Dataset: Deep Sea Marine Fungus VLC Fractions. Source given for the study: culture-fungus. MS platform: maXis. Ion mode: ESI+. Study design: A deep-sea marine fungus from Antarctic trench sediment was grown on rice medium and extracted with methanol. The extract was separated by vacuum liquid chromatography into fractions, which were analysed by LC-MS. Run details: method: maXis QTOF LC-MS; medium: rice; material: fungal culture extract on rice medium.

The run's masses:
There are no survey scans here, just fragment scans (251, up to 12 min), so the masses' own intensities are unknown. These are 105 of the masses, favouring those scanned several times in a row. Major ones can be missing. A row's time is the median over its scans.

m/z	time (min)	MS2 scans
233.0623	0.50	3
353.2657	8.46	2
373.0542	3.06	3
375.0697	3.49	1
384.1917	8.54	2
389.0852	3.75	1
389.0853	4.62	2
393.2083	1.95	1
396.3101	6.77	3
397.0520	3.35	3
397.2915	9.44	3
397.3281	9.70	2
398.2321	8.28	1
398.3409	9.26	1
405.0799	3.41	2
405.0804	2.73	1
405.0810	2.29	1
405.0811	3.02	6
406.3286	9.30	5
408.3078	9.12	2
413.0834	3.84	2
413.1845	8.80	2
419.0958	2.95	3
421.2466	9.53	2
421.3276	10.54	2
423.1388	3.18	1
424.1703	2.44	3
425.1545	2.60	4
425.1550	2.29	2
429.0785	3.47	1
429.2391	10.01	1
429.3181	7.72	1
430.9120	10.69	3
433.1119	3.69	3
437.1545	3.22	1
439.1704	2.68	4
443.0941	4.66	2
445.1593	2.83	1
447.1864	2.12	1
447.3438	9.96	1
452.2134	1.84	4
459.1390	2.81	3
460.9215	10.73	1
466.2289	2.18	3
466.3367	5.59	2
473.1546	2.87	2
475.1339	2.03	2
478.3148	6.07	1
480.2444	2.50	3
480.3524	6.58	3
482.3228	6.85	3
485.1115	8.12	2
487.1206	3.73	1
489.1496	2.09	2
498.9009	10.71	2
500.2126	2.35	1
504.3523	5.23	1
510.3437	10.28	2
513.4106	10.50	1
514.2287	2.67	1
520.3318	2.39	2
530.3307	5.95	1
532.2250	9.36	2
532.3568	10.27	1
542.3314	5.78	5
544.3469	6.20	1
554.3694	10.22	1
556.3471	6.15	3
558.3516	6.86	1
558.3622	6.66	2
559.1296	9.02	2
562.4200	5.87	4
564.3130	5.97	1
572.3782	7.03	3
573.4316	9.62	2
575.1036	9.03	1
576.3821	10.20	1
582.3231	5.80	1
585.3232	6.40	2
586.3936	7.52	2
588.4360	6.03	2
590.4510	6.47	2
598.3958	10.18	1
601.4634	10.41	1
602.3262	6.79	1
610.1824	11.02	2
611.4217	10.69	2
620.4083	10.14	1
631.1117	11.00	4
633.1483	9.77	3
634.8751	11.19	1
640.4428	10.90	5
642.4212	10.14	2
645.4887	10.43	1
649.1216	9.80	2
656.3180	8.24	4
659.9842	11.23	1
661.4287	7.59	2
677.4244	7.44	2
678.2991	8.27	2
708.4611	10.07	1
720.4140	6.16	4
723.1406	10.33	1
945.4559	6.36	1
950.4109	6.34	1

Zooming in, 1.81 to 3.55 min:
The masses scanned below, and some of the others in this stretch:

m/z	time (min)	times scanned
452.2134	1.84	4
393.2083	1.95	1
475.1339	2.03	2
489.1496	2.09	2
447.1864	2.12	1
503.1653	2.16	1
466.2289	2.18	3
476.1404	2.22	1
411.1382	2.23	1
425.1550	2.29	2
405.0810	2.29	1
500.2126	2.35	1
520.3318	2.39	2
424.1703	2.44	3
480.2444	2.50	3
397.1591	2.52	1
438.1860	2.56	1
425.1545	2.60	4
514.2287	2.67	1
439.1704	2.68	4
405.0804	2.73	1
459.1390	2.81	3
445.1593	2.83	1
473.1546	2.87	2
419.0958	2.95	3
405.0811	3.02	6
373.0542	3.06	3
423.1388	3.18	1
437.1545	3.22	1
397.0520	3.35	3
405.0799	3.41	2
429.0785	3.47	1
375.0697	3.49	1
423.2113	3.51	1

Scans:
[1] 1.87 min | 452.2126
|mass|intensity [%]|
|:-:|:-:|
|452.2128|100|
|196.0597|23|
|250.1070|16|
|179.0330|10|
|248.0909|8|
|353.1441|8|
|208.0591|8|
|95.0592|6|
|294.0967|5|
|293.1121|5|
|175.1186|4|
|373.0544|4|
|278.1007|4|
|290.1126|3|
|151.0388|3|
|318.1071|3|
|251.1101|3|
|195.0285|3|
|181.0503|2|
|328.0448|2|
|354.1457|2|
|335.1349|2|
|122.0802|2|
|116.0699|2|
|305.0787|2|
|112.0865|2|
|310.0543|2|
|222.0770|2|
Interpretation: Reads as calcium adduct ion (CaC16H39NO9Na+).

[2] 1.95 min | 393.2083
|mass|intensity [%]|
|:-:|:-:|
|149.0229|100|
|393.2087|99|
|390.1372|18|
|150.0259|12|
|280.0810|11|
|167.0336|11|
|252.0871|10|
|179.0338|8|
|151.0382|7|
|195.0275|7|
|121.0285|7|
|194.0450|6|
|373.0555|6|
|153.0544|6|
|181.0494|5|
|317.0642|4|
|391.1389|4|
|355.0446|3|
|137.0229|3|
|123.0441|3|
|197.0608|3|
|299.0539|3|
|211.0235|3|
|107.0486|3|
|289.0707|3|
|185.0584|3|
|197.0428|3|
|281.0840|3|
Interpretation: By mass alone: 153.0544 C8H9O3+. Formula candidates: C16H34NaO9+, score 0.11.

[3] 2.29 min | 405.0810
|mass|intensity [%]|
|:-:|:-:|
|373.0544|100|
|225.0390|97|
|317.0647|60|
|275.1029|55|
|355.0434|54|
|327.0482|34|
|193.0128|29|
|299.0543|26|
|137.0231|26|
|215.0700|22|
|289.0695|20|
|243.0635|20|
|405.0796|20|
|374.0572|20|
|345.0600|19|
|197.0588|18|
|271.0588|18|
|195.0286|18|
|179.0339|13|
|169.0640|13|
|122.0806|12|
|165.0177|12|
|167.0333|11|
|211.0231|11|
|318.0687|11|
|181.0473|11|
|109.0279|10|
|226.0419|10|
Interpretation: C19H17O10+; most likely C19H16O10 as [M+H]+. No structure assigned.
Fragment ions: m/z 109.0279 C6H5O2+ | m/z 137.0231 C7H5O3+ | m/z 165.0177 C8H5O4+ | m/z 167.0333 C8H7O4+ | m/z 169.0640 C12H9O+ | m/z 179.0339 C9H7O4+ | m/z 193.0128 C9H5O5+ | m/z 195.0286 C9H7O5+ | m/z 197.0588 C13H9O2+ | m/z 211.0231 C9H7O6+ | m/z 215.0700 C13H11O3+ | m/z 225.0390 C10H9O6+ | m/z 243.0635 C14H11O4+ | m/z 271.0588 C15H11O5+ | m/z 289.0695 C15H13O6+ | m/z 299.0543 C16H11O6+ | m/z 317.0647 C16H13O7+ (C3H4O3 lost) | m/z 327.0482 C17H11O7+ (C2H6O3 lost) | m/z 345.0600 C17H13O8+ (C2H4O2 lost) | m/z 355.0434 C18H11O8+ | m/z 373.0544 C18H13O9+ (CH4O lost) | m/z 405.0796 C19H17O10+ precursor

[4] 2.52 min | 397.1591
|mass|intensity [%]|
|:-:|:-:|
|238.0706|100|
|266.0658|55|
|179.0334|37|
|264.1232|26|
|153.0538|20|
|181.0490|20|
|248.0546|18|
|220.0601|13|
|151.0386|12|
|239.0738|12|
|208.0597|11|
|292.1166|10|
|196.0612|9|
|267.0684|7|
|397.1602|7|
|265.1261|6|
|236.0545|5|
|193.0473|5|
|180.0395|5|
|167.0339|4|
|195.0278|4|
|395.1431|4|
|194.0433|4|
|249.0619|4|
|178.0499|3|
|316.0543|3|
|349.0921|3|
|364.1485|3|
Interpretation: C18H25N2O8+; most likely C18H24N2O8 as [M+H]+. No structure assigned. Class: Carboxylic acids and derivatives.
Fragment ions: m/z 151.0386 C8H7O3+ | m/z 153.0538 C8H9O3+ | m/z 167.0339 C8H7O4+ | m/z 179.0334 C9H7O4+ | m/z 181.0490 C9H9O4+ | m/z 208.0597 C10H10NO4+ | m/z 220.0601 C11H10NO4+ | m/z 236.0545 C11H10NO5+ | m/z 238.0706 C11H12NO5+ | m/z 248.0546 C12H10NO5+ | m/z 266.0658 C12H12NO6+ | m/z 292.1166 C15H18NO5+ | m/z 397.1602 C18H25N2O8+ precursor

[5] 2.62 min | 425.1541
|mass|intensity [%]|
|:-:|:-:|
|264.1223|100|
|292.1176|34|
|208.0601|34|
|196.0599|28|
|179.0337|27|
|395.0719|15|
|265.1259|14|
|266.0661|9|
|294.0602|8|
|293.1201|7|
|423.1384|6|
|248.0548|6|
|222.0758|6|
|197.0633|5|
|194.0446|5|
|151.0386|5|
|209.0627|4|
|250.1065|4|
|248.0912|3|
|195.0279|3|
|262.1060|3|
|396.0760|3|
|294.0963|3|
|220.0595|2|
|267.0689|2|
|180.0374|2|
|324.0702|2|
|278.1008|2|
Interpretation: C19H25N2O9+; most likely C19H24N2O9 as [M+H]+. No structure assigned. Class: Carboxylic acids and derivatives.
Fragment ions: m/z 151.0386 C8H7O3+ | m/z 179.0337 C9H7O4+ | m/z 194.0446 C9H8NO4+ | m/z 196.0599 C9H10NO4+ | m/z 208.0601 C10H10NO4+ | m/z 222.0758 C11H12NO4+ | m/z 248.0548 C12H10NO5+ | m/z 264.1223 C14H18NO4+ | m/z 292.1176 C15H18NO5+ | m/z 294.0602 C13H12NO7+

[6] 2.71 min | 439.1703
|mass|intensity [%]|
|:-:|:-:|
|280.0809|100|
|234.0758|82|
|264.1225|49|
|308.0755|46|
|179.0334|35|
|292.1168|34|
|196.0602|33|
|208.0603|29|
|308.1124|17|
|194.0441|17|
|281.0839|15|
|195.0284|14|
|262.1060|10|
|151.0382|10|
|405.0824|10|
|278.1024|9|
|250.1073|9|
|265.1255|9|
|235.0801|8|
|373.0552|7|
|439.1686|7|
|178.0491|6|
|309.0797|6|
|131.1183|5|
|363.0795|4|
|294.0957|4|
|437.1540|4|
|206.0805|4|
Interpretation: C20H27N2O9+; most likely C20H26N2O9 as [M+H]+. No structure assigned. Class: Carboxylic acids and derivatives.
Fragment ions: m/z 131.1183 C6H15N2O+ | m/z 151.0382 C8H7O3+ | m/z 178.0491 C9H8NO3+ | m/z 179.0334 C9H7O4+ | m/z 194.0441 C9H8NO4+ | m/z 195.0284 C9H7O5+ | m/z 196.0602 C9H10NO4+ | m/z 206.0805 C11H12NO3+ | m/z 208.0603 C10H10NO4+ | m/z 234.0758 C12H12NO4+ | m/z 250.1073 C13H16NO4+ | m/z 262.1060 C14H16NO4+ | m/z 264.1225 C14H18NO4+ | m/z 280.0809 C13H14NO6+ | m/z 292.1168 C15H18NO5+ | m/z 294.0957 C14H16NO6+ | m/z 308.0755 C14H14NO7+ | m/z 308.1124 C15H18NO6+ | m/z 439.1686 C20H27N2O9+ precursor

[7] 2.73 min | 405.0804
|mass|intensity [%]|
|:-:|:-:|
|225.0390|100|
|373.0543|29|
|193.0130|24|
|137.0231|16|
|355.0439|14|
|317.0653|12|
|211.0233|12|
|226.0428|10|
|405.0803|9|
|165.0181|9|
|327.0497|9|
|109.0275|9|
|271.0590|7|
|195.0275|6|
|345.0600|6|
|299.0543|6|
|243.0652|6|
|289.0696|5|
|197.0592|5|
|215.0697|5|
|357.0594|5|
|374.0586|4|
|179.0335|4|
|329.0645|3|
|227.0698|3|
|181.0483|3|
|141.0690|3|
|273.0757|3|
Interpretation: C19H17O10+; most likely C19H16O10 as [M+H]+. No structure assigned.
Fragment ions: m/z 109.0275 C6H5O2+ | m/z 137.0231 C7H5O3+ | m/z 165.0181 C8H5O4+ | m/z 179.0335 C9H7O4+ | m/z 193.0130 C9H5O5+ | m/z 195.0275 C9H7O5+ | m/z 197.0592 C13H9O2+ | m/z 211.0233 C9H7O6+ | m/z 215.0697 C13H11O3+ | m/z 225.0390 C10H9O6+ | m/z 243.0652 C14H11O4+ | m/z 271.0590 C15H11O5+ | m/z 289.0696 C15H13O6+ | m/z 299.0543 C16H11O6+ | m/z 317.0653 C16H13O7+ (C3H4O3 lost) | m/z 327.0497 C17H11O7+ (C2H6O3 lost) | m/z 345.0600 C17H13O8+ (C2H4O2 lost) | m/z 355.0439 C18H11O8+ | m/z 357.0594 C18H13O8+ (CH4O2 lost) | m/z 373.0543 C18H13O9+ (CH4O lost) | m/z 405.0803 C19H17O10+ precursor

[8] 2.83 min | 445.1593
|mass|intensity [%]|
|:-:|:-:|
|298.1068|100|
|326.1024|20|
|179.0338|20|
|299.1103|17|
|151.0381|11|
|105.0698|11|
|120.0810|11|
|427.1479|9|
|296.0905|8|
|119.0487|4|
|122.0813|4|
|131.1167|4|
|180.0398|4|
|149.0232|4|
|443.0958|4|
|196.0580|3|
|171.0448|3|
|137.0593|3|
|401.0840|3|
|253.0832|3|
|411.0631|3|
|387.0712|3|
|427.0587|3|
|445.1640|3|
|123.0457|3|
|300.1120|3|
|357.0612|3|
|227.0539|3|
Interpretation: C22H25N2O8+; most likely C22H24N2O8 as [M+H]+. No structure assigned. Class: Carboxylic acids and derivatives.
Fragment ions: m/z 105.0698 C8H9+ | m/z 119.0487 C8H7O+ | m/z 120.0810 C8H10N+ | m/z 122.0813 C4H12NO3+ | m/z 131.1167 C6H15N2O+ | m/z 151.0381 C8H7O3+ | m/z 179.0338 C9H7O4+ | m/z 296.0905 C17H14NO4+ | m/z 298.1068 C17H16NO4+ | m/z 427.1479 C22H23N2O7+ (H2O lost) | m/z 445.1640 C22H25N2O8+ precursor

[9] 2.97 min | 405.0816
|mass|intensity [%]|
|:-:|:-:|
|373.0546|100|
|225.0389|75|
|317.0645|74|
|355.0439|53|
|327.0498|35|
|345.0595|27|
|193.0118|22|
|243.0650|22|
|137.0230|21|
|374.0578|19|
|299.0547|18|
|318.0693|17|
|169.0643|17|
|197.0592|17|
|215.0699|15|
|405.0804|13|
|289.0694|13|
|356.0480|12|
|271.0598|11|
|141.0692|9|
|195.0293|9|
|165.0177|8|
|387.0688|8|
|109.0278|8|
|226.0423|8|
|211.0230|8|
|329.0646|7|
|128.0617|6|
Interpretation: C19H17O10+; most likely C19H16O10 as [M+H]+. No structure assigned.
Fragment ions: m/z 109.0278 C6H5O2+ | m/z 137.0230 C7H5O3+ | m/z 141.0692 C11H9+ | m/z 165.0177 C8H5O4+ | m/z 169.0643 C12H9O+ | m/z 193.0118 C9H5O5+ | m/z 197.0592 C13H9O2+ | m/z 211.0230 C9H7O6+ | m/z 215.0699 C13H11O3+ | m/z 225.0389 C10H9O6+ | m/z 243.0650 C14H11O4+ | m/z 271.0598 C15H11O5+ | m/z 289.0694 C15H13O6+ | m/z 299.0547 C16H11O6+ | m/z 317.0645 C16H13O7+ (C3H4O3 lost) | m/z 327.0498 C17H11O7+ (C2H6O3 lost) | m/z 329.0646 C17H13O7+ (C2H4O3 lost) | m/z 345.0595 C17H13O8+ (C2H4O2 lost) | m/z 355.0439 C18H11O8+ | m/z 373.0546 C18H13O9+ (CH4O lost) | m/z 387.0688 C19H15O9+ (H2O lost) | m/z 405.0804 C19H17O10+ precursor

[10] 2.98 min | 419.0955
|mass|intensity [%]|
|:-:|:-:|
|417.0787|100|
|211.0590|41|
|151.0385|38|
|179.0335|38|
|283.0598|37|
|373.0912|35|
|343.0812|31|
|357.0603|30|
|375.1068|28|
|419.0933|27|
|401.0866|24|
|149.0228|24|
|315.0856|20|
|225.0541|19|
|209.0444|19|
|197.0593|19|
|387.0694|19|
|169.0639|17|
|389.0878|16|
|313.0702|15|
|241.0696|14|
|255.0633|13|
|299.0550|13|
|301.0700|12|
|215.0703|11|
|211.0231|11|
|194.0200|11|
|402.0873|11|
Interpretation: The ion is C20H19O10+.
Fragment ions: m/z 149.0228 C8H5O3+ | m/z 151.0385 C8H7O3+ | m/z 169.0639 C12H9O+ | m/z 179.0335 C9H7O4+ | m/z 194.0200 C9H6O5+• | m/z 197.0593 C13H9O2+ | m/z 209.0444 C10H9O5+ | m/z 211.0231 C9H7O6+ | m/z 211.0590 C10H11O5+ | m/z 215.0703 C13H11O3+ | m/z 225.0541 C14H9O3+ | m/z 241.0696 C11H13O6+ | m/z 283.0598 C16H11O5+ | m/z 299.0550 C16H11O6+ | m/z 301.0700 C16H13O6+ | m/z 313.0702 C17H13O6+ | m/z 315.0856 C17H15O6+ | m/z 357.0603 C18H13O8+ (C2H6O2 lost) | m/z 373.0912 C19H17O8+ (CH2O2 lost) | m/z 375.1068 C19H19O8+ (CO2 lost) | m/z 387.0694 C19H15O9+ (CH4O lost) | m/z 401.0866 C20H17O9+ (H2O lost) | m/z 419.0933 C20H19O10+ precursor

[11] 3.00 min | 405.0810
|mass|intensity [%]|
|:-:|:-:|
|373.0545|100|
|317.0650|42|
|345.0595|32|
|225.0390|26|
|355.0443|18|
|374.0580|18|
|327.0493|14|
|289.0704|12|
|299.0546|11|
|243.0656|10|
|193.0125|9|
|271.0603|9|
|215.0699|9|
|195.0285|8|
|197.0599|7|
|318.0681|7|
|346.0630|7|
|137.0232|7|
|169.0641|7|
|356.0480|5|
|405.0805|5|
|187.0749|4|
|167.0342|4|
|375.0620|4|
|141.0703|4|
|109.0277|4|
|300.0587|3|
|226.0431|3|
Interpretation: C19H17O10+; most likely C19H16O10 as [M+H]+. No structure assigned.
Fragment ions: m/z 137.0232 C7H5O3+ | m/z 169.0641 C12H9O+ | m/z 187.0749 C12H11O2+ | m/z 193.0125 C9H5O5+ | m/z 195.0285 C9H7O5+ | m/z 197.0599 C13H9O2+ | m/z 215.0699 C13H11O3+ | m/z 225.0390 C10H9O6+ | m/z 289.0704 C15H13O6+ | m/z 299.0546 C16H11O6+ | m/z 317.0650 C16H13O7+ (C3H4O3 lost) | m/z 327.0493 C17H11O7+ (C2H6O3 lost) | m/z 345.0595 C17H13O8+ (C2H4O2 lost) | m/z 355.0443 C18H11O8+ | m/z 373.0545 C18H13O9+ (CH4O lost) | m/z 405.0805 C19H17O10+ precursor

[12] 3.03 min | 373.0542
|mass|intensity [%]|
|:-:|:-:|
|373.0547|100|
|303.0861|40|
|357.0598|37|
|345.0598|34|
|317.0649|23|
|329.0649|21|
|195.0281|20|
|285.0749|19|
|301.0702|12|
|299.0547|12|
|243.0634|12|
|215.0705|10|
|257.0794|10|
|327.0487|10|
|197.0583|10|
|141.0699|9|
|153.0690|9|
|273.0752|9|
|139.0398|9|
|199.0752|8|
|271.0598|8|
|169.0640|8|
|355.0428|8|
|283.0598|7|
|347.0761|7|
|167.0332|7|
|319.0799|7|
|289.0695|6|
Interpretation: C18H13O9+; most likely C18H12O9 as [M+H]+. No structure assigned.
Fragment ions: m/z 141.0699 C11H9+ | m/z 153.0690 C12H9+ | m/z 167.0332 C8H7O4+ | m/z 169.0640 C12H9O+ | m/z 195.0281 C9H7O5+ | m/z 197.0583 C13H9O2+ | m/z 243.0634 C14H11O4+ | m/z 257.0794 C15H13O4+ | m/z 271.0598 C15H11O5+ | m/z 273.0752 C15H13O5+ (C3O4 lost) | m/z 283.0598 C16H11O5+ (C2H2O4 lost) | m/z 285.0749 C16H13O5+ (C2O4 lost) | m/z 289.0695 C15H13O6+ (C3O3 lost) | m/z 299.0547 C16H11O6+ (C2H2O3 lost) | m/z 301.0702 C16H13O6+ (C2O3 lost) | m/z 317.0649 C16H13O7+ (C2O2 lost) | m/z 327.0487 C17H11O7+ (CH2O2 lost) | m/z 329.0649 C17H13O7+ (CO2 lost) | m/z 345.0598 C17H13O8+ (CO lost) | m/z 355.0428 C18H11O8+ (H2O lost) | m/z 373.0547 C18H13O9+ precursor

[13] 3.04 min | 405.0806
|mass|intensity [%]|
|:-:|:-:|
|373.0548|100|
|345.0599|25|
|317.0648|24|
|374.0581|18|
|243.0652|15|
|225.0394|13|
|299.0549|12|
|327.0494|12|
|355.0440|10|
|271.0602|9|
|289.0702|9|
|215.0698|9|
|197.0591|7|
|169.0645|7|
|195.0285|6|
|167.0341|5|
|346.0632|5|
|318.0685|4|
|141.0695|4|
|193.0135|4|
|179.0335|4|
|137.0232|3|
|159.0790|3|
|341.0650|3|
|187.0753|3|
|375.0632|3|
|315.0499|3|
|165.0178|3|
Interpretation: C19H17O10+; most likely C19H16O10 as [M+H]+. No structure assigned.
Fragment ions: m/z 141.0695 C11H9+ | m/z 167.0341 C8H7O4+ | m/z 169.0645 C12H9O+ | m/z 195.0285 C9H7O5+ | m/z 197.0591 C13H9O2+ | m/z 215.0698 C13H11O3+ | m/z 225.0394 C10H9O6+ | m/z 243.0652 C14H11O4+ | m/z 289.0702 C15H13O6+ | m/z 299.0549 C16H11O6+ | m/z 317.0648 C16H13O7+ (C3H4O3 lost) | m/z 327.0494 C17H11O7+ (C2H6O3 lost) | m/z 345.0599 C17H13O8+ (C2H4O2 lost) | m/z 355.0440 C18H11O8+ | m/z 373.0548 C18H13O9+ (CH4O lost)

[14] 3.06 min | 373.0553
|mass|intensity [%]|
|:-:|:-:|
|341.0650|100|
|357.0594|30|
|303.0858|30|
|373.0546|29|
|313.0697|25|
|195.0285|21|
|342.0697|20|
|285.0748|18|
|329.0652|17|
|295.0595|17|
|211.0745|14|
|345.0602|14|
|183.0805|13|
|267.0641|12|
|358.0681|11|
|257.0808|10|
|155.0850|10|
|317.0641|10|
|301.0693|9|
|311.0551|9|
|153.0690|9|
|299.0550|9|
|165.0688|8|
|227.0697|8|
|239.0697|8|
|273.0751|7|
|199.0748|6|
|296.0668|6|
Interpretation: C18H13O9+; most likely C18H12O9 as [M+H]+. No structure assigned.

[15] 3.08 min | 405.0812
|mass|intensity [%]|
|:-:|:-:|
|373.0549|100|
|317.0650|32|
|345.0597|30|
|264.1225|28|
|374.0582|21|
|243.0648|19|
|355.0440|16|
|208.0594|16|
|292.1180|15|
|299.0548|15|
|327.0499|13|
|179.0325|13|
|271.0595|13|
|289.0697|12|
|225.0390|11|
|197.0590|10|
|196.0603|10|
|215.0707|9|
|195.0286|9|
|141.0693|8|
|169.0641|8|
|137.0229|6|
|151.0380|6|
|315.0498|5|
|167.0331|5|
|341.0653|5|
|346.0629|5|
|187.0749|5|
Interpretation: C19H17O10+; most likely C19H16O10 as [M+H]+. No structure assigned.
Fragment ions: m/z 137.0229 C7H5O3+ | m/z 141.0693 C11H9+ | m/z 151.0380 C8H7O3+ | m/z 167.0331 C8H7O4+ | m/z 169.0641 C12H9O+ | m/z 179.0325 C9H7O4+ | m/z 187.0749 C12H11O2+ | m/z 195.0286 C9H7O5+ | m/z 197.0590 C13H9O2+ | m/z 225.0390 C10H9O6+ | m/z 243.0648 C14H11O4+ | m/z 271.0595 C15H11O5+ | m/z 289.0697 C15H13O6+ | m/z 299.0548 C16H11O6+ | m/z 315.0498 C16H11O7+ (C3H6O3 lost) | m/z 317.0650 C16H13O7+ (C3H4O3 lost) | m/z 327.0499 C17H11O7+ (C2H6O3 lost) | m/z 341.0653 C18H13O7+ (CH2O2 + H2O lost) | m/z 345.0597 C17H13O8+ (C2H4O2 lost) | m/z 355.0440 C18H11O8+ | m/z 373.0549 C18H13O9+ (CH4O lost)

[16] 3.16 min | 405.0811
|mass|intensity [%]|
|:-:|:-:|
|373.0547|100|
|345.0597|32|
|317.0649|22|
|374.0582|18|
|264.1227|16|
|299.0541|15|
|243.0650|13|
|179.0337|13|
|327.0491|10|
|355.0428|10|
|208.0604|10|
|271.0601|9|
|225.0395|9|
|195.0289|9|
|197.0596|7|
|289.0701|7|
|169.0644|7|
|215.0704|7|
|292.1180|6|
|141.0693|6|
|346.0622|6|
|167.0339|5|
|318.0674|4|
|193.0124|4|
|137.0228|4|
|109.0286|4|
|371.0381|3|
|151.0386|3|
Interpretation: C19H17O10+; most likely C19H16O10 as [M+H]+. No structure assigned.
Fragment ions: m/z 141.0693 C11H9+ | m/z 167.0339 C8H7O4+ | m/z 169.0644 C12H9O+ | m/z 179.0337 C9H7O4+ | m/z 193.0124 C9H5O5+ | m/z 195.0289 C9H7O5+ | m/z 197.0596 C13H9O2+ | m/z 215.0704 C13H11O3+ | m/z 225.0395 C10H9O6+ | m/z 243.0650 C14H11O4+ | m/z 271.0601 C15H11O5+ | m/z 289.0701 C15H13O6+ | m/z 299.0541 C16H11O6+ | m/z 317.0649 C16H13O7+ (C3H4O3 lost) | m/z 327.0491 C17H11O7+ (C2H6O3 lost) | m/z 345.0597 C17H13O8+ (C2H4O2 lost) | m/z 355.0428 C18H11O8+ | m/z 373.0547 C18H13O9+ (CH4O lost)

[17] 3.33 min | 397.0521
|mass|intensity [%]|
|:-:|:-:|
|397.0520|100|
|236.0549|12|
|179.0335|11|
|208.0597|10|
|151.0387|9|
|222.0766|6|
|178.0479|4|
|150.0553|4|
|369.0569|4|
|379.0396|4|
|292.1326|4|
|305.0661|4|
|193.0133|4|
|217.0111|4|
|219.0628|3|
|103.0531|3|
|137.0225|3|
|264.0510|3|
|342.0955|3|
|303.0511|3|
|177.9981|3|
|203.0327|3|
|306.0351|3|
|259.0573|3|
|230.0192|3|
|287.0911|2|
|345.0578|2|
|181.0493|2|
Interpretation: Best ion formula, uncertain: C18H14NaO9+. This ion alone may not settle the call.

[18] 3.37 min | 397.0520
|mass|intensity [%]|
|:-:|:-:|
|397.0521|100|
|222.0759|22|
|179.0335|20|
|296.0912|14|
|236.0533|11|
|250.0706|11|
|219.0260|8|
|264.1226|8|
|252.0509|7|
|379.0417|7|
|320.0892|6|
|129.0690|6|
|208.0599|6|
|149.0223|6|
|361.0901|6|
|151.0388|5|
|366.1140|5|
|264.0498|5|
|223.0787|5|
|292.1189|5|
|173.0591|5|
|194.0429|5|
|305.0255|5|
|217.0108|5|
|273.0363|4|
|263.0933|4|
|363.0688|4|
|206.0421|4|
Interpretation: Neutral losses: H2O to 379.0417. By mass alone: 149.0223 C8H5O3+, 129.0690 C10H9+. Commonly read as 149.0223 (phthalate), though other structures fit.

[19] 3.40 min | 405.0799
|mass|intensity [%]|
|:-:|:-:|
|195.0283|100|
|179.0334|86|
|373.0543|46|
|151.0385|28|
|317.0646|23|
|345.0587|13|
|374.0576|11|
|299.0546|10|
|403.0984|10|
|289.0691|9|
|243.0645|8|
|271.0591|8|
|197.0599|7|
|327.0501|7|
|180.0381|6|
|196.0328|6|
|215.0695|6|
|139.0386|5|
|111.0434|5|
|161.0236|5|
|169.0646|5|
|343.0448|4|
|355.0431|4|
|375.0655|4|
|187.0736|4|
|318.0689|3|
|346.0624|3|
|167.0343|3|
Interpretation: C19H17O10+; most likely C19H16O10 as [M+H]+. No structure assigned.
Fragment ions: m/z 111.0434 C6H7O2+ | m/z 139.0386 C7H7O3+ | m/z 151.0385 C8H7O3+ | m/z 161.0236 C9H5O3+ | m/z 169.0646 C12H9O+ | m/z 179.0334 C9H7O4+ | m/z 195.0283 C9H7O5+ | m/z 197.0599 C13H9O2+ | m/z 215.0695 C13H11O3+ | m/z 243.0645 C14H11O4+ | m/z 271.0591 C15H11O5+ | m/z 289.0691 C15H13O6+ | m/z 299.0546 C16H11O6+ | m/z 317.0646 C16H13O7+ (C3H4O3 lost) | m/z 343.0448 C17H11O8+ (C2H6O2 lost) | m/z 345.0587 C17H13O8+ (C2H4O2 lost) | m/z 355.0431 C18H11O8+ | m/z 373.0543 C18H13O9+ (CH4O lost)

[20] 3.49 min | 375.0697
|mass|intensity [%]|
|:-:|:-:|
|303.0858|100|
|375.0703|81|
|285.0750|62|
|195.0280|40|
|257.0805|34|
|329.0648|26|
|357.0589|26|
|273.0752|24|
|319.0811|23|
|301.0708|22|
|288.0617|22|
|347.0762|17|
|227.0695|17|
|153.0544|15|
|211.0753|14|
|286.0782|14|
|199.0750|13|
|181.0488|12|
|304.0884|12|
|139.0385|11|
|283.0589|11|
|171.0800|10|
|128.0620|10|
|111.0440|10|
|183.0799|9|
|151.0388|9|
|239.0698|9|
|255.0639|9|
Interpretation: The ion is C18H15O9+.
Fragment ions: m/z 111.0440 C6H7O2+ | m/z 139.0385 C7H7O3+ | m/z 151.0388 C8H7O3+ | m/z 153.0544 C8H9O3+ | m/z 171.0800 C12H11O+ | m/z 181.0488 C9H9O4+ | m/z 183.0799 C13H11O+ | m/z 195.0280 C9H7O5+ | m/z 199.0750 C13H11O2+ | m/z 211.0753 C14H11O2+ | m/z 227.0695 C14H11O3+ | m/z 239.0698 C15H11O3+ | m/z 255.0639 C15H11O4+ | m/z 257.0805 C15H13O4+ | m/z 273.0752 C15H13O5+ | m/z 283.0589 C16H11O5+ (C2H4O4 lost) | m/z 285.0750 C16H13O5+ (C2H2O4 lost) | m/z 288.0617 C15H12O6+• | m/z 303.0858 C16H15O6+ (C2O3 lost) | m/z 319.0811 C16H15O7+ (C2O2 lost) | m/z 329.0648 C17H13O7+ (CH2O2 lost) | m/z 357.0589 C18H13O8+ (H2O lost) | m/z 375.0703 C18H15O9+ precursor

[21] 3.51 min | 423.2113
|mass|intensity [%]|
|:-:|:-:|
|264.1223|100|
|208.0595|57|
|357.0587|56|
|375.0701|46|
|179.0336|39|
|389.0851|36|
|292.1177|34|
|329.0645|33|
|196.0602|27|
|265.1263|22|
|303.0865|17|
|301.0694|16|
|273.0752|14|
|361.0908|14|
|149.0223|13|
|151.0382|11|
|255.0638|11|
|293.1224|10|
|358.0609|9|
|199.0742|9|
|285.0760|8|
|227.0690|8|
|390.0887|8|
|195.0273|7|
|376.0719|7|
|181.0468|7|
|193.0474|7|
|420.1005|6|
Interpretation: C21H31N2O7+; most likely C21H30N2O7 as [M+H]+. No structure assigned. Class: Carboxylic acids and derivatives.
Fragment ions: m/z 149.0223 C8H5O3+ | m/z 151.0382 C8H7O3+ | m/z 179.0336 C9H7O4+ | m/z 195.0273 C9H7O5+ | m/z 196.0602 C9H10NO4+ | m/z 199.0742 C13H11O2+ | m/z 208.0595 C10H10NO4+ | m/z 227.0690 C14H11O3+ | m/z 264.1223 C14H18NO4+ | m/z 292.1177 C15H18NO5+

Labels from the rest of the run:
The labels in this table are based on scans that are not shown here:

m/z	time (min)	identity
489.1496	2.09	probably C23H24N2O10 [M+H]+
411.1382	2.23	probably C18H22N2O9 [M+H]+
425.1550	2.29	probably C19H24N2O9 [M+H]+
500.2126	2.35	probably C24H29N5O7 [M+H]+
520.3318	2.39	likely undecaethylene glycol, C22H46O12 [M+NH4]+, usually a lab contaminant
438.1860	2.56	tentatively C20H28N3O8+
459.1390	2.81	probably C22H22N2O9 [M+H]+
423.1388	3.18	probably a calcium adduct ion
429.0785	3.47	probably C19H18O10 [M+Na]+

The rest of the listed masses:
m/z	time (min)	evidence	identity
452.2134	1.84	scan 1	probably a calcium adduct ion
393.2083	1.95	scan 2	unknown
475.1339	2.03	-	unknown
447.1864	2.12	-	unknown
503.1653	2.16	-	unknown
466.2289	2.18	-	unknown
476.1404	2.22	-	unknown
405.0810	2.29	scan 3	probably C19H16O10 [M+H]+
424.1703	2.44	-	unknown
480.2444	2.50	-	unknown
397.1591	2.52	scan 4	probably C18H24N2O8 [M+H]+
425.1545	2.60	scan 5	probably C19H24N2O9 [M+H]+
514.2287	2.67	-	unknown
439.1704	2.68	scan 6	probably C20H26N2O9 [M+H]+
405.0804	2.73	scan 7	probably C19H16O10 [M+H]+
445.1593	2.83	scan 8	probably C22H24N2O8 [M+H]+
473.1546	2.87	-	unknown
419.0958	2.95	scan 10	C20H19O10+
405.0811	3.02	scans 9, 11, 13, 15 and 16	probably C19H16O10 [M+H]+
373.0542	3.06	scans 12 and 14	probably C18H12O9 [M+H]+
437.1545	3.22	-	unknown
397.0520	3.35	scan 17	tentatively C18H14NaO9+
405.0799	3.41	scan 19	probably C19H16O10 [M+H]+
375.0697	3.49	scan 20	C18H15O9+
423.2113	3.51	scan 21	probably C21H30N2O7 [M+H]+